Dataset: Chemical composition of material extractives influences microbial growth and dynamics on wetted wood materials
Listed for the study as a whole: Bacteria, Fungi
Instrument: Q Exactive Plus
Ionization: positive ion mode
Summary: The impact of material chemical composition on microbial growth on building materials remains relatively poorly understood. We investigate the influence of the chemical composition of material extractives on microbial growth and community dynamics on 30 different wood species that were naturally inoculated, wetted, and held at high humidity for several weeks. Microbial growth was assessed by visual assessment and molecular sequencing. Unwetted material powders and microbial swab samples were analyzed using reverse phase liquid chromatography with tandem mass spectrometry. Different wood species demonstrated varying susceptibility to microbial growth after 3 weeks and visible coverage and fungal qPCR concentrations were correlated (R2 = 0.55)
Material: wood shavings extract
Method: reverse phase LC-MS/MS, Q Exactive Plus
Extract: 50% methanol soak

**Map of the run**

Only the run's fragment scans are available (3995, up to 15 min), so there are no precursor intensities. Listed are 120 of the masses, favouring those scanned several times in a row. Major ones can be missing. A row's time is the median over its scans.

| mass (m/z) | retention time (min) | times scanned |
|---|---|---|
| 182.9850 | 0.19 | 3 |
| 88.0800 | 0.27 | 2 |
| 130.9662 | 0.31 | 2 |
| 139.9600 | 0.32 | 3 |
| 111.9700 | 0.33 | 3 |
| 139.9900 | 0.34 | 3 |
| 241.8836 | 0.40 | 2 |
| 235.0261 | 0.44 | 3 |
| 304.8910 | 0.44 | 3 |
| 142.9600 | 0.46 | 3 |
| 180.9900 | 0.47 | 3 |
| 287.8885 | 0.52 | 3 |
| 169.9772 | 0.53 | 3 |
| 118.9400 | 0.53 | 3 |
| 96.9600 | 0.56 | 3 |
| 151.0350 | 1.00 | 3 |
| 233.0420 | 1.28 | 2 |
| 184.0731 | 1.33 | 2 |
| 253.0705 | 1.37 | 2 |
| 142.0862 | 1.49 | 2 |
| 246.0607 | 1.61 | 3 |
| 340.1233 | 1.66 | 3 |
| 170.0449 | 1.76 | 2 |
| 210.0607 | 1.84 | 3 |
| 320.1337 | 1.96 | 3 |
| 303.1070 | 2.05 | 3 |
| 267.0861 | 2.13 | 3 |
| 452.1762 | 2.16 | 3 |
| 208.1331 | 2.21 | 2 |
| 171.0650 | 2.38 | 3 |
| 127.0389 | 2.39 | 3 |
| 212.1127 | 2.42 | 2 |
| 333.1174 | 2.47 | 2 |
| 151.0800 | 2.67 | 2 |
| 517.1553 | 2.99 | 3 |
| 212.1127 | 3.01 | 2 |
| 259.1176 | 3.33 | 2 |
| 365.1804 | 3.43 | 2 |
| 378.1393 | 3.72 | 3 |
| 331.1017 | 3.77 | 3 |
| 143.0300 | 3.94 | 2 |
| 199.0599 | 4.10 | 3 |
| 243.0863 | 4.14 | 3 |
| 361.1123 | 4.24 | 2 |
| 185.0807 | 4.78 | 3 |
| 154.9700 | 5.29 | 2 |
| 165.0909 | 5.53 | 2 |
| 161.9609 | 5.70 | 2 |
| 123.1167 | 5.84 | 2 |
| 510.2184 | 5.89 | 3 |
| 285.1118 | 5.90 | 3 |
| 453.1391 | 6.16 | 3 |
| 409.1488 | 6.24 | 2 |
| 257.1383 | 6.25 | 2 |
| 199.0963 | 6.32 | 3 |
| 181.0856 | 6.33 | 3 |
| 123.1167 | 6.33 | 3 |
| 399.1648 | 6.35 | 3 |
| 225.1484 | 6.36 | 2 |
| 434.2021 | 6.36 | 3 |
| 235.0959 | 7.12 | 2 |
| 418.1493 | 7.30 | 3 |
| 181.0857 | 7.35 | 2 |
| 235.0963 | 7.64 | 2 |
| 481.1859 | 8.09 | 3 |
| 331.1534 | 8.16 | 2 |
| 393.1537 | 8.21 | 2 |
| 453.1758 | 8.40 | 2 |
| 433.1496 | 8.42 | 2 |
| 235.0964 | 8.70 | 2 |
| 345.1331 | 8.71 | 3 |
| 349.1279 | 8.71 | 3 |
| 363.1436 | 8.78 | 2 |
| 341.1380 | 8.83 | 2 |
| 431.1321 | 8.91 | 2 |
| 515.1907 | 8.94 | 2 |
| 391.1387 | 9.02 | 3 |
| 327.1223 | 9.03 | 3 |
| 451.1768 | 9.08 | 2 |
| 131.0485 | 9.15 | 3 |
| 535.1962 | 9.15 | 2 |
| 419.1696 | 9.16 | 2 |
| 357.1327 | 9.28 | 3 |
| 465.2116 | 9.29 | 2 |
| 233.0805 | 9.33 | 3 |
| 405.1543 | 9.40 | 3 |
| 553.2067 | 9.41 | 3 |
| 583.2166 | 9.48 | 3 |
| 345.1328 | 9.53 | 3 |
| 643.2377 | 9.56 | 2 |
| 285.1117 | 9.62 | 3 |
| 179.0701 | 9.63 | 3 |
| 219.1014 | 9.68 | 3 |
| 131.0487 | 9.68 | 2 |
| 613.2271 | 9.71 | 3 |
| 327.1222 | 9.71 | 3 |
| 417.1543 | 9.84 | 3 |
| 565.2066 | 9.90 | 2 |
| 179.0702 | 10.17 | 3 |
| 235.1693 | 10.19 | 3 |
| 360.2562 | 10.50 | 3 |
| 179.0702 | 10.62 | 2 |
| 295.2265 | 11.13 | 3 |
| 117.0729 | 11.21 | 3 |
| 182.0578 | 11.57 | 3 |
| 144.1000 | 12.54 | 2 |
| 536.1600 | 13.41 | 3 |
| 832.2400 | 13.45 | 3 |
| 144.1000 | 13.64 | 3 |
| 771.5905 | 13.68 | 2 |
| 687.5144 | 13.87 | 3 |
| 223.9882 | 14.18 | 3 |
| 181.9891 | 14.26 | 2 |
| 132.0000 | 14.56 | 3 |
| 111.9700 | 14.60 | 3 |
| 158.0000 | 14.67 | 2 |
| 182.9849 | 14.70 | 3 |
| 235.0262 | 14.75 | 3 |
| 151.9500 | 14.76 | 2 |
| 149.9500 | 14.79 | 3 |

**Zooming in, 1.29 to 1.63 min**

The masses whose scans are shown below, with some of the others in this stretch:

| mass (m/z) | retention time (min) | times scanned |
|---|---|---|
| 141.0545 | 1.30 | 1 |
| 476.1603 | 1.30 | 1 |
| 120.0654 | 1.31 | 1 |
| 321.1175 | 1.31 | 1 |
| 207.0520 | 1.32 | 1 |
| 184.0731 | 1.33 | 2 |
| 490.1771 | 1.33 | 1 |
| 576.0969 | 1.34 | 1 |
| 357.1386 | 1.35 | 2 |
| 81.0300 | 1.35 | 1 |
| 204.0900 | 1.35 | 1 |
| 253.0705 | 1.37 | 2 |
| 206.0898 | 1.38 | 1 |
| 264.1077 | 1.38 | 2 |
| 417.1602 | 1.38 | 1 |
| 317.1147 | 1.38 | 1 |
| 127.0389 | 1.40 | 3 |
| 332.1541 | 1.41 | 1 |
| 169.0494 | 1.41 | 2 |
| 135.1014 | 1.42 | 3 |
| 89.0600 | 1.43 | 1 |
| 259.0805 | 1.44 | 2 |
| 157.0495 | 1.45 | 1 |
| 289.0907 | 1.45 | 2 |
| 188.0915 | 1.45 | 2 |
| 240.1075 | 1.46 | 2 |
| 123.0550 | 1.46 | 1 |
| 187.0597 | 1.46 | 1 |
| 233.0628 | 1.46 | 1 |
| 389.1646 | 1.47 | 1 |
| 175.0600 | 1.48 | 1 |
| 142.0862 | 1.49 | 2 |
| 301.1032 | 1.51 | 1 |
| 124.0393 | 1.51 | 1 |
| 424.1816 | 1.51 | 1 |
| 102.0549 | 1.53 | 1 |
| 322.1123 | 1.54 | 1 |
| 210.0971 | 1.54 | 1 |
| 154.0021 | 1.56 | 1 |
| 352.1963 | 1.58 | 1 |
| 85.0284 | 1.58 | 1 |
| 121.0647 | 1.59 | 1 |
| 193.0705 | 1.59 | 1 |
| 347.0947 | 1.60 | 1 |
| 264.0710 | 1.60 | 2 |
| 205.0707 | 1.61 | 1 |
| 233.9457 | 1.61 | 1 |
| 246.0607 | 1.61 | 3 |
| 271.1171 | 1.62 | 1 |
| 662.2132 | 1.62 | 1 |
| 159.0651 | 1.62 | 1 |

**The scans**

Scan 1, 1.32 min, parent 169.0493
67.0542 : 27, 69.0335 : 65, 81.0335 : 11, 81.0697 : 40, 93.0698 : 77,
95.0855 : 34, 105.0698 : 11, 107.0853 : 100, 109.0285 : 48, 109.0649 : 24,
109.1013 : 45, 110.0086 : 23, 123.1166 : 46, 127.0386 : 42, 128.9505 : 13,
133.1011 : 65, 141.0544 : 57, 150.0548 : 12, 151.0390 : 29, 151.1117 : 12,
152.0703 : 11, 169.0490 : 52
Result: Likely formula C8H8O4 ([M+H]+, ion C8H9O4+).
Fragment ions:
- m/z 169.0490 C8H9O4+ (precursor)
- m/z 151.0390 C8H7O3+ (loss of H2O)
- m/z 141.0544 C7H9O3+ (loss of CO)
- m/z 127.0386 C6H7O3+ (loss of C2H2O)
- m/z 109.0285 C6H5O2+ (loss of C2H4O2)
- m/z 81.0697 C6H9+ (loss of C2O4)
- m/z 81.0335 C5H5O+ (loss of C3H4O3)
- m/z 69.0335 C4H5O+
- m/z 67.0542 C5H7+

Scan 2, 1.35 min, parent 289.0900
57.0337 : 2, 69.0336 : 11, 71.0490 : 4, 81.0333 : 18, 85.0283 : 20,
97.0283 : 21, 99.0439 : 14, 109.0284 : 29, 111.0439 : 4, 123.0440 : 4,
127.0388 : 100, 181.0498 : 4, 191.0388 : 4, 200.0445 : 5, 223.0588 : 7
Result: Ion formula C12H17O8+; adduct and structure open.
Fragment ions:
- m/z 223.0588 C11H11O5+
- m/z 127.0388 C6H7O3+
- m/z 109.0284 C6H5O2+
- m/z 99.0439 C5H7O2+
- m/z 97.0283 C5H5O2+
- m/z 85.0283 C4H5O2+
- m/z 81.0333 C5H5O+
- m/z 71.0490 C4H7O+
- m/z 69.0336 C4H5O+

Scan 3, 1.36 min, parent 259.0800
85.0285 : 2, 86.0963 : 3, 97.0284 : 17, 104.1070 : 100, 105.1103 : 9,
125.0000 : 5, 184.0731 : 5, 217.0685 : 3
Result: Small ions: 97.0284 C5H5O2+.

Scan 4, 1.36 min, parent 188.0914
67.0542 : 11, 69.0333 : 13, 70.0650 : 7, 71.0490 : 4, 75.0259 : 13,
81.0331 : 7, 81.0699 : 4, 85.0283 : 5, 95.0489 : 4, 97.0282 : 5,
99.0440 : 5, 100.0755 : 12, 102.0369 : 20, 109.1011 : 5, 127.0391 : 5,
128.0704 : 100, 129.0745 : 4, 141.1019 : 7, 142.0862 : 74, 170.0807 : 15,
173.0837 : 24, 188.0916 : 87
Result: Likely formula C8H13NO4 ([M+H]+, ion C8H14NO4+).
Ranked candidates for C8H13NO4 [M+H]+:
- 1-(2-carboxyethyl)pyrrolidine-2-carboxylic acid, O=C(O)CCN1CCCC1C(=O)O: 0.50
- other: 0.50
Fragment ions:
- m/z 188.0916 C8H14NO4+ (precursor)
- m/z 170.0807 C8H12NO3+ (loss of H2O)
- m/z 142.0862 C7H12NO2+ (loss of CH2O2)
- m/z 128.0704 C6H10NO2+ (loss of C2H4O2)
- m/z 127.0391 C6H7O3+ (loss of C2H7NO)
- m/z 100.0755 C5H10NO+ (loss of C3H4O3)
- m/z 99.0440 C5H7O2+ (loss of C3H7NO2)
- m/z 97.0282 C5H5O2+ (loss of C3H9NO2)
- m/z 85.0283 C4H5O2+
- m/z 81.0331 C5H5O+
- m/z 71.0490 C4H7O+
- m/z 70.0650 C4H8N+
- m/z 69.0333 C4H5O+
- m/z 67.0542 C5H7+

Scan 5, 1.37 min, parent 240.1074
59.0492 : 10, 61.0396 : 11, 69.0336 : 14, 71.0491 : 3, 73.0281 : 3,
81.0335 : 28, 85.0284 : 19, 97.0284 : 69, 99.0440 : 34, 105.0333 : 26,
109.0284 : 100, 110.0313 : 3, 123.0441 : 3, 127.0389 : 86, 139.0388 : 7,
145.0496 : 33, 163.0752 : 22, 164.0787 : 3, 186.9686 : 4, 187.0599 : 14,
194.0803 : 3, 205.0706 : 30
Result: Likely formula C8H14O7 ([M+NH4]+, ion C8H18NO7+).
Fragment ions:
- m/z 205.0706 C8H13O6+ (loss of H2O + NH3)
- m/z 187.0599 C8H11O5+ (loss of 2 H2O + NH3)
- m/z 145.0496 C6H9O4+
- m/z 139.0388 C7H7O3+
- m/z 127.0389 C6H7O3+
- m/z 109.0284 C6H5O2+
- m/z 105.0333 C7H5O+
- m/z 99.0440 C5H7O2+
- m/z 97.0284 C5H5O2+
- m/z 85.0284 C4H5O2+
- m/z 81.0335 C5H5O+
- m/z 69.0336 C4H5O+
- m/z 59.0492 C3H7O+

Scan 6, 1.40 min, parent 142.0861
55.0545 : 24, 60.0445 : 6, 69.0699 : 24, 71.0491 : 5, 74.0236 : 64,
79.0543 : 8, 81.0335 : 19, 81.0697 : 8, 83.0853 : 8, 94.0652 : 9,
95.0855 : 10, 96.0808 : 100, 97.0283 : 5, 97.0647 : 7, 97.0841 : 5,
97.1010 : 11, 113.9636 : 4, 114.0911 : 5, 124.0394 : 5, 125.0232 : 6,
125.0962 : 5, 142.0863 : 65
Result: Ion formula C7H12NO2+; adduct and structure open. Likely class: Carboxylic acids and derivatives.
Fragment ions:
- m/z 142.0863 C7H12NO2+ (precursor)
- m/z 114.0911 C6H12NO+ (loss of CO)
- m/z 97.0647 C6H9O+ (loss of CH3NO)
- m/z 97.0283 C5H5O2+ (loss of C2H7N)
- m/z 96.0808 C6H10N+ (loss of CH2O2)
- m/z 94.0652 C6H8N+ (loss of CH4O2)
- m/z 83.0853 C6H11+ (loss of CHNO2)
- m/z 81.0697 C6H9+ (loss of CH3NO2)
- m/z 81.0335 C5H5O+ (loss of C2H7NO)
- m/z 79.0543 C6H7+ (loss of CH5NO2)
- m/z 74.0236 C2H4NO2+ (loss of C5H8)
- m/z 71.0491 C4H7O+ (loss of C3H5NO)
- m/z 69.0699 C5H9+ (loss of C2H3NO2)
- m/z 60.0445 C2H6NO+ (loss of C5H6O)
- m/z 55.0545 C4H7+ (loss of C3H5NO2)

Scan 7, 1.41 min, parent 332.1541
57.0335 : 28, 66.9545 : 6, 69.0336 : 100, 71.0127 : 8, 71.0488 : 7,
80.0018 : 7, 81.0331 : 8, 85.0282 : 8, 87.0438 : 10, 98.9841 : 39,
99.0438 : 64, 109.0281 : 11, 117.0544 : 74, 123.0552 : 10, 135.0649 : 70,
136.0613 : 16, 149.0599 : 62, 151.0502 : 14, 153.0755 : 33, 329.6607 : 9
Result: Likely formula C11H22O10 ([M+NH4]+, ion C11H26NO10+).
Fragment ions:
- m/z 153.0755 C5H13O5+
- m/z 149.0599 C9H9O2+
- m/z 135.0649 C5H11O4+
- m/z 117.0544 C5H9O3+
- m/z 109.0281 C6H5O2+
- m/z 99.0438 C5H7O2+
- m/z 87.0438 C4H7O2+
- m/z 85.0282 C4H5O2+
- m/z 81.0331 C5H5O+
- m/z 71.0488 C4H7O+
- m/z 71.0127 C3H3O2+
- m/z 69.0336 C4H5O+
- m/z 57.0335 C3H5O+

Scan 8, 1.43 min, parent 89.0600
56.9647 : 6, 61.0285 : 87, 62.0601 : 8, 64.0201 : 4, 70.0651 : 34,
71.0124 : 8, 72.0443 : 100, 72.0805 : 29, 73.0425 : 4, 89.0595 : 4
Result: Neutral losses: C2H4 to 61.0285. Small ions: 61.0285 C2H5O2+.

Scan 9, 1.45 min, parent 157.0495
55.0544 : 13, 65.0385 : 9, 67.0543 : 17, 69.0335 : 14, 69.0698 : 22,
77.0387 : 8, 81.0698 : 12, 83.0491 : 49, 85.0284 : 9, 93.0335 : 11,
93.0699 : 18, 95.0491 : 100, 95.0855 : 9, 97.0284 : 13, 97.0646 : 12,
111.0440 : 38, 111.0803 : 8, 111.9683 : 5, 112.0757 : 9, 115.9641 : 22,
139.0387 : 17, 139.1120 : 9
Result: Ion formula C7H9O4+; adduct and structure open.
Fragment ions:
- m/z 139.0387 C7H7O3+ (loss of H2O)
- m/z 111.0440 C6H7O2+ (loss of CH2O2)
- m/z 97.0284 C5H5O2+ (loss of C2H4O2)
- m/z 95.0491 C6H7O+ (loss of CH2O3)
- m/z 93.0335 C6H5O+ (loss of CH2O2 + H2O)
- m/z 85.0284 C4H5O2+ (loss of C3H4O2)
- m/z 83.0491 C5H7O+ (loss of C2H2O3)
- m/z 77.0387 C6H5+ (loss of CH4O4)
- m/z 69.0698 C5H9+ (loss of C2O4)
- m/z 69.0335 C4H5O+ (loss of C3H4O3)
- m/z 67.0543 C5H7+ (loss of C2H2O4)
- m/z 65.0385 C5H5+ (loss of C2H4O4)
- m/z 55.0544 C4H7+

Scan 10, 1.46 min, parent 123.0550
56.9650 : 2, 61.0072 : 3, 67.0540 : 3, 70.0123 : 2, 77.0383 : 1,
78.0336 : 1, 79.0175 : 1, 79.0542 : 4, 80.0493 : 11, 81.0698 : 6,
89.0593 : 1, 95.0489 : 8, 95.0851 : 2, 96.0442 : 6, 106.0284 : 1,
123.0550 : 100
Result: Likely Nicotinamide, NC(=O)c1cccnc1 (C6H6N2O, [M+H]+).

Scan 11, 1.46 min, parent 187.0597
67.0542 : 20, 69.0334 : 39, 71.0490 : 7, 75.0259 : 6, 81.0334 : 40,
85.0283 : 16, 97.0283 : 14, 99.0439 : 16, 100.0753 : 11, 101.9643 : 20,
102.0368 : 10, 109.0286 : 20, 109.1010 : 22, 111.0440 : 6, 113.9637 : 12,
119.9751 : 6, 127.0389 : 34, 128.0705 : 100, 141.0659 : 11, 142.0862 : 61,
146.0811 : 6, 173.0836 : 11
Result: Elutes with scan 5, and together they fit one molecule, C8H14O7, as [M+NH4]+ there and [M+H-2H2O]+ here. The ion is then C8H11O5+.

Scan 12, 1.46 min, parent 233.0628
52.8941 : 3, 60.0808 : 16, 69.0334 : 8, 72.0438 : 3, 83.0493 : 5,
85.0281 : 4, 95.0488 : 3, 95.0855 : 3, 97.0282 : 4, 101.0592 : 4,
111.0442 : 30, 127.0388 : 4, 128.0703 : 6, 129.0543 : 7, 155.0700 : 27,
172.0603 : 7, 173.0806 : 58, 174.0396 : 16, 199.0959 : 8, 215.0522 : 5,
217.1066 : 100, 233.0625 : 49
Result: Ion formula probably C7H14NaO7+. This ion alone may not settle the call. Much of the strong signal is not assigned to this ion.

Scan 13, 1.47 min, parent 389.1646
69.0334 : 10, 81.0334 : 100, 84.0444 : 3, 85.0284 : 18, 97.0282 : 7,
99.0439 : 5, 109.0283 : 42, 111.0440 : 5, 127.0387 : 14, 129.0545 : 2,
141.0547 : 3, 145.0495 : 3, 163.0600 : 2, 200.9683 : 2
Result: Ion formula C14H29O12+; adduct and structure open.
Fragment ions:
- m/z 127.0387 C6H7O3+
- m/z 111.0440 C6H7O2+
- m/z 109.0283 C6H5O2+
- m/z 99.0439 C5H7O2+
- m/z 97.0282 C5H5O2+
- m/z 85.0284 C4H5O2+
- m/z 81.0334 C5H5O+
- m/z 69.0334 C4H5O+

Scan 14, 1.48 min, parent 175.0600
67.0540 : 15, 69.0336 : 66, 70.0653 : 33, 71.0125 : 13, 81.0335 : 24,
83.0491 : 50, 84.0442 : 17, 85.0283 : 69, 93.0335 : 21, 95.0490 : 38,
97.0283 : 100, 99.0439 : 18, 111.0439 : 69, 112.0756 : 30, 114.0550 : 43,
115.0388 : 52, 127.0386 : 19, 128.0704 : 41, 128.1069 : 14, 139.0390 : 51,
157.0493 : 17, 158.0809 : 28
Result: Neutral losses: H2O to 157.0493, 2 H2O to 139.0390, C2H4O2 to 115.0388, CH2O2 + H2O to 111.0439. Small ions: 115.0388 C5H7O3+, 114.0550 C5H8NO2+, 85.0283 C4H5O2+, 84.0442 C4H6NO+, 71.0125 C3H3O2+, 70.0653 C4H8N+, 69.0336 C4H5O+, 67.0540 C5H7+.

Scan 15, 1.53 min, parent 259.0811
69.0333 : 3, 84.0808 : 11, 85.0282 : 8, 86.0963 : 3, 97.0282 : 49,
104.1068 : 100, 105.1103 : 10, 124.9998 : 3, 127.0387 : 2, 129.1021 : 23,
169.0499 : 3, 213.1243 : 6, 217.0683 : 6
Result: Neutral losses: C6H10O5 to 97.0282. Small ions: 85.0282 C4H5O2+, 84.0808 C5H10N+.

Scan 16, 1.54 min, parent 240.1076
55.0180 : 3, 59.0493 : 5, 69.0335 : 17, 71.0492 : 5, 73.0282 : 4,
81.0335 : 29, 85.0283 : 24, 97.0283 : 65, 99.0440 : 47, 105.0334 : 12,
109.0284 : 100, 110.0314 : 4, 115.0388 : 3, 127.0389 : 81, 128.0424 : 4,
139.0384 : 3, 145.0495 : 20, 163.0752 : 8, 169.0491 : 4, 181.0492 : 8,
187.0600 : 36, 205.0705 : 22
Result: Likely formula C8H14O7 ([M+NH4]+, ion C8H18NO7+).
Fragment ions:
- m/z 205.0705 C8H13O6+ (loss of H2O + NH3)
- m/z 187.0600 C8H11O5+ (loss of 2 H2O + NH3)
- m/z 145.0495 C6H9O4+
- m/z 127.0389 C6H7O3+
- m/z 109.0284 C6H5O2+
- m/z 105.0334 C7H5O+
- m/z 99.0440 C5H7O2+
- m/z 97.0283 C5H5O2+
- m/z 85.0283 C4H5O2+
- m/z 81.0335 C5H5O+
- m/z 73.0282 C3H5O2+
- m/z 71.0492 C4H7O+
- m/z 69.0335 C4H5O+
- m/z 59.0493 C3H7O+

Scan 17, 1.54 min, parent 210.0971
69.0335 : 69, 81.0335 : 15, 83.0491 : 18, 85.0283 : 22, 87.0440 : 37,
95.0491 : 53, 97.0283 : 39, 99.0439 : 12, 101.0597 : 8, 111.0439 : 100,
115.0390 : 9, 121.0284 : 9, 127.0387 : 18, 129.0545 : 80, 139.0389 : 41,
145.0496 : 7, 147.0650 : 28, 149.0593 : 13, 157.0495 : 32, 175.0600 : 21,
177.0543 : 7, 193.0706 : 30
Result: [M+NH4]+ of C7H12O6; a weak lead is Quinic acid, O=C(O)C1(O)CC(O)C(O)C(O)C1 or something close to it.
Ranked candidates for C7H12O6 [M+NH4]+:
- Quinic acid, O=C(O)C1(O)CC(O)C(O)C(O)C1: 0.35
- 1,2,3,4-tetrahydroxycyclohexane-1-carboxylic acid, O=C(O)C1(O)CCC(O)C(O)C1O: 0.04
- other: 0.61
Fragment ions:
- m/z 193.0706 C7H13O6+ (loss of NH3)
- m/z 175.0600 C7H11O5+ (loss of H2O + NH3)
- m/z 157.0495 C7H9O4+ (loss of 2 H2O + NH3)
- m/z 147.0650 C6H11O4+ (loss of CH5NO2)
- m/z 145.0496 C6H9O4+
- m/z 139.0389 C7H7O3+
- m/z 129.0545 C6H9O3+
- m/z 127.0387 C6H7O3+
- m/z 121.0284 C7H5O2+
- m/z 115.0390 C5H7O3+
- m/z 111.0439 C6H7O2+
- m/z 101.0597 C5H9O2+
- m/z 99.0439 C5H7O2+
- m/z 97.0283 C5H5O2+
- m/z 95.0491 C6H7O+
- m/z 87.0440 C4H7O2+
- m/z 85.0283 C4H5O2+
- m/z 83.0491 C5H7O+
- m/z 81.0335 C5H5O+
- m/z 69.0335 C4H5O+

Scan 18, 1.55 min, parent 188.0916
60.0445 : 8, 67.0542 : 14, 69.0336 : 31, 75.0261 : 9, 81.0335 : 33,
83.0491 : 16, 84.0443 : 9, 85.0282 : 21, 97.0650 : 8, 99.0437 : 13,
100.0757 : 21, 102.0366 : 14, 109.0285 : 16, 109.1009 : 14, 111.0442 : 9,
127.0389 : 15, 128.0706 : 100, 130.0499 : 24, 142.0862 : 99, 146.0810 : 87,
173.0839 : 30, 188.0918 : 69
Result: Likely formula C8H13NO4 ([M+H]+, ion C8H14NO4+).
Fragment ions:
- m/z 188.0918 C8H14NO4+ (precursor)
- m/z 146.0810 C6H12NO3+ (loss of C2H2O)
- m/z 142.0862 C7H12NO2+ (loss of CH2O2)
- m/z 130.0499 C5H8NO3+ (loss of C3H6O)
- m/z 128.0706 C6H10NO2+ (loss of C2H4O2)
- m/z 127.0389 C6H7O3+ (loss of C2H7NO)
- m/z 111.0442 C6H7O2+ (loss of C2H7NO2)
- m/z 109.0285 C6H5O2+
- m/z 100.0757 C5H10NO+ (loss of C3H4O3)
- m/z 99.0437 C5H7O2+ (loss of C3H7NO2)
- m/z 97.0650 C6H9O+ (loss of C2H5NO3)
- m/z 85.0282 C4H5O2+
- m/z 84.0443 C4H6NO+
- m/z 83.0491 C5H7O+
- m/z 81.0335 C5H5O+
- m/z 69.0336 C4H5O+
- m/z 67.0542 C5H7+
- m/z 60.0445 C2H6NO+

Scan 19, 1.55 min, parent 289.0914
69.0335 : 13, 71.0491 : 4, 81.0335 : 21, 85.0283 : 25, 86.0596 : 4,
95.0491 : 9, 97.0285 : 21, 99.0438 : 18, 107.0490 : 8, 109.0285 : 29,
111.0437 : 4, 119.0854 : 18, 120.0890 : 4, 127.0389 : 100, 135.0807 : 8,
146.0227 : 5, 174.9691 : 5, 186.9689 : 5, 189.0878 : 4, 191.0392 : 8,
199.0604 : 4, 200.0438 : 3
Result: Ion formula probably C12H17O8+. This ion alone may not settle the call.
Fragment ions:
- m/z 135.0807 C9H11O+
- m/z 127.0389 C6H7O3+
- m/z 119.0854 C9H11+
- m/z 109.0285 C6H5O2+
- m/z 107.0490 C7H7O+
- m/z 99.0438 C5H7O2+
- m/z 97.0285 C5H5O2+
- m/z 95.0491 C6H7O+
- m/z 85.0283 C4H5O2+
- m/z 81.0335 C5H5O+
- m/z 69.0335 C4H5O+

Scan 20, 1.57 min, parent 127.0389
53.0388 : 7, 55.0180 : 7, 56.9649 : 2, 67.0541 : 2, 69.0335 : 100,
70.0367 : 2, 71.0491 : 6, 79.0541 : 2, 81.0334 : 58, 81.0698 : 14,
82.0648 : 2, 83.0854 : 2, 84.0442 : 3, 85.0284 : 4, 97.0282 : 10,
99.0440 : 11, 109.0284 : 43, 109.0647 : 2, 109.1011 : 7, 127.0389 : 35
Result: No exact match. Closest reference: Monomethyl glutaric acid, COC(=O)CCCC(=O)O ([M+H-H2O]+ 129.0546), shifted by -2.0157 (-H2). Ion formula C6H7O3+. The link is tentative.
Fragment ions:
- m/z 127.0389 C6H7O3+ (precursor)
- m/z 109.0284 C6H5O2+ (loss of H2O)
- m/z 99.0440 C5H7O2+ (loss of CO)
- m/z 97.0282 C5H5O2+ (loss of CH2O)
- m/z 85.0284 C4H5O2+ (loss of C2H2O)
- m/z 81.0334 C5H5O+ (loss of CH2O2)
- m/z 71.0491 C4H7O+ (loss of C2O2)
- m/z 69.0335 C4H5O+ (loss of C2H2O2)
- m/z 55.0180 C3H3O+ (loss of C3H4O2)
- m/z 53.0388 C4H5+ (loss of C2H2O3)

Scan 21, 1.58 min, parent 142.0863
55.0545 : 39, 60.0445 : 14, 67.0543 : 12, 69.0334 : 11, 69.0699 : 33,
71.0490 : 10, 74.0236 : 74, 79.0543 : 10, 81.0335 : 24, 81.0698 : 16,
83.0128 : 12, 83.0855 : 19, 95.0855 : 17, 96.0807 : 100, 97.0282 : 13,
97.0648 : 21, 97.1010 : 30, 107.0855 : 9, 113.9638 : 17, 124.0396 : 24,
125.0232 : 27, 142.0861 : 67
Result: Ion formula C7H12NO2+; adduct and structure open.
Fragment ions:
- m/z 142.0861 C7H12NO2+ (precursor)
- m/z 97.0648 C6H9O+ (loss of CH3NO)
- m/z 97.0282 C5H5O2+ (loss of C2H7N)
- m/z 96.0807 C6H10N+ (loss of CH2O2)
- m/z 83.0855 C6H11+ (loss of CHNO2)
- m/z 83.0128 C4H3O2+ (loss of C3H9N)
- m/z 81.0698 C6H9+ (loss of CH3NO2)
- m/z 81.0335 C5H5O+ (loss of C2H7NO)
- m/z 79.0543 C6H7+ (loss of CH5NO2)
- m/z 74.0236 C2H4NO2+ (loss of C5H8)
- m/z 71.0490 C4H7O+ (loss of C3H5NO)
- m/z 69.0699 C5H9+ (loss of C2H3NO2)
- m/z 69.0334 C4H5O+ (loss of C3H7NO)
- m/z 67.0543 C5H7+ (loss of C2H5NO2)
- m/z 60.0445 C2H6NO+ (loss of C5H6O)
- m/z 55.0545 C4H7+ (loss of C3H5NO2)

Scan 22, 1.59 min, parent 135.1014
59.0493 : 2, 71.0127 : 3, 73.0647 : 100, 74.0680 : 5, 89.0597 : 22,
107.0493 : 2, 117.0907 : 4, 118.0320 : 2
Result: Likely 2-(2-Ethoxyethoxy)ethanol, CCOCCOCCO (C6H14O3, [M+H]+).
Ranked candidates for C6H14O3 [M+H]+:
- 2-(2-Ethoxyethoxy)ethanol, CCOCCOCCO: 0.80
- other: 0.20
Fragment ions:
- m/z 89.0597 C4H9O2+ (loss of C2H6O)
- m/z 73.0647 C4H9O+ from *CCOCC

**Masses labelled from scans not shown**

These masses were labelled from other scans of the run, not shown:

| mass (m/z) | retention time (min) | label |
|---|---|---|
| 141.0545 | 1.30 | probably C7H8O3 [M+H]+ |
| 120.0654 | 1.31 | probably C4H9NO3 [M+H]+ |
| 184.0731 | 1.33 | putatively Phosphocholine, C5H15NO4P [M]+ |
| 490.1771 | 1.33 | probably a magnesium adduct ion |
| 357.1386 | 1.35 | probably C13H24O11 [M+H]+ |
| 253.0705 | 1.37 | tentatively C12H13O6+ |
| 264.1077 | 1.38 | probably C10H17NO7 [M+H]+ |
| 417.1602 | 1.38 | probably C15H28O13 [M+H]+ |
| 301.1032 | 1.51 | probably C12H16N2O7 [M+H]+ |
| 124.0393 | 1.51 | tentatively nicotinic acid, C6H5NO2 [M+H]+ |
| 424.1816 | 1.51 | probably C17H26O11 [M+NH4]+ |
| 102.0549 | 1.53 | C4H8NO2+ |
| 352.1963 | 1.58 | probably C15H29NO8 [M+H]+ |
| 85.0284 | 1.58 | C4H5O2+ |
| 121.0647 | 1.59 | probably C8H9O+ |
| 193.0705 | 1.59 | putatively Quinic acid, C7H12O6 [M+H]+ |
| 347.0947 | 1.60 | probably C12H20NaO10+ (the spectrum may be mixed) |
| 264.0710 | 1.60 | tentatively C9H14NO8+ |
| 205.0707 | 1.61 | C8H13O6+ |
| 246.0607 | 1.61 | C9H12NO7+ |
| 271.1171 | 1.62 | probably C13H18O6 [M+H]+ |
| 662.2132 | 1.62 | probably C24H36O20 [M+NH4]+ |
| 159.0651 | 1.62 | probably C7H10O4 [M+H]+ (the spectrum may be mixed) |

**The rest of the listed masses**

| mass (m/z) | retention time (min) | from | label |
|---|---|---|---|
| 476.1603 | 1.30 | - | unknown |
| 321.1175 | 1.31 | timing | probably [M+H-2H2O]+ of the molecule that gives 357.1386 (C13H24O11) |
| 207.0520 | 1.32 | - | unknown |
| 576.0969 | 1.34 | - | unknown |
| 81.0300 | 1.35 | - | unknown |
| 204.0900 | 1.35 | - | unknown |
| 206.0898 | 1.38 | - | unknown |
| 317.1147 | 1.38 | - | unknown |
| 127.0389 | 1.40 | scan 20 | C6H7O3+ |
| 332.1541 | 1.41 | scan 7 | probably C11H22O10 [M+NH4]+ |
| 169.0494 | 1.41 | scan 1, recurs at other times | probably C8H8O4 [M+H]+ (perhaps background, or a peak's tail) |
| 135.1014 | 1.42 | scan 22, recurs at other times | likely 2-(2-Ethoxyethoxy)ethanol, C6H14O3 [M+H]+, usually a lab contaminant (perhaps background, or a peak's tail) |
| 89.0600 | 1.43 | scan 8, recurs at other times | unknown (perhaps background, or a peak's tail) |
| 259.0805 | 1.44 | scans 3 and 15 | unknown |
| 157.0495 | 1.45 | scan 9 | C7H9O4+ |
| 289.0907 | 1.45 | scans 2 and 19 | C12H17O8+ |
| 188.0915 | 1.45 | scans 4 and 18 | probably C8H13NO4 [M+H]+ |
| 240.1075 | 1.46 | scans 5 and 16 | probably C8H14O7 [M+NH4]+ |
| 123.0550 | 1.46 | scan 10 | likely Nicotinamide, C6H6N2O [M+H]+ |
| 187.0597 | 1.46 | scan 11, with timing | probably [M+H-2H2O]+ of the molecule that gives 240.1075 (C8H14O7) |
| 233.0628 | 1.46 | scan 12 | tentatively C7H14NaO7+ (the spectrum may be mixed) |
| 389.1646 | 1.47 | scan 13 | C14H29O12+ |
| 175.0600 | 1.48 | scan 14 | unknown |
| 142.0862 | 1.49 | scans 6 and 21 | C7H12NO2+ |
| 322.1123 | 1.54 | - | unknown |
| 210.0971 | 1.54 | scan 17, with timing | probably [M+NH4]+ of the molecule that gives 193.0705 (putatively Quinic acid) |
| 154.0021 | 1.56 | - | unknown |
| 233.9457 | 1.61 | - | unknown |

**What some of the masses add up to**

- At 1.35 min, 2 masses probably come from one molecule, C13H24O11: 357.1386 [M+H]+ and 321.1175 [M+H-2H2O]+.
- At 1.46 min, 2 masses probably come from one molecule, C8H14O7: 240.1075 [M+NH4]+ and 187.0597 [M+H-2H2O]+.
- At 1.59 min, 2 masses probably come from one molecule, putatively Quinic acid (C7H12O6): 193.0705 [M+H]+ and 210.0971 [M+NH4]+.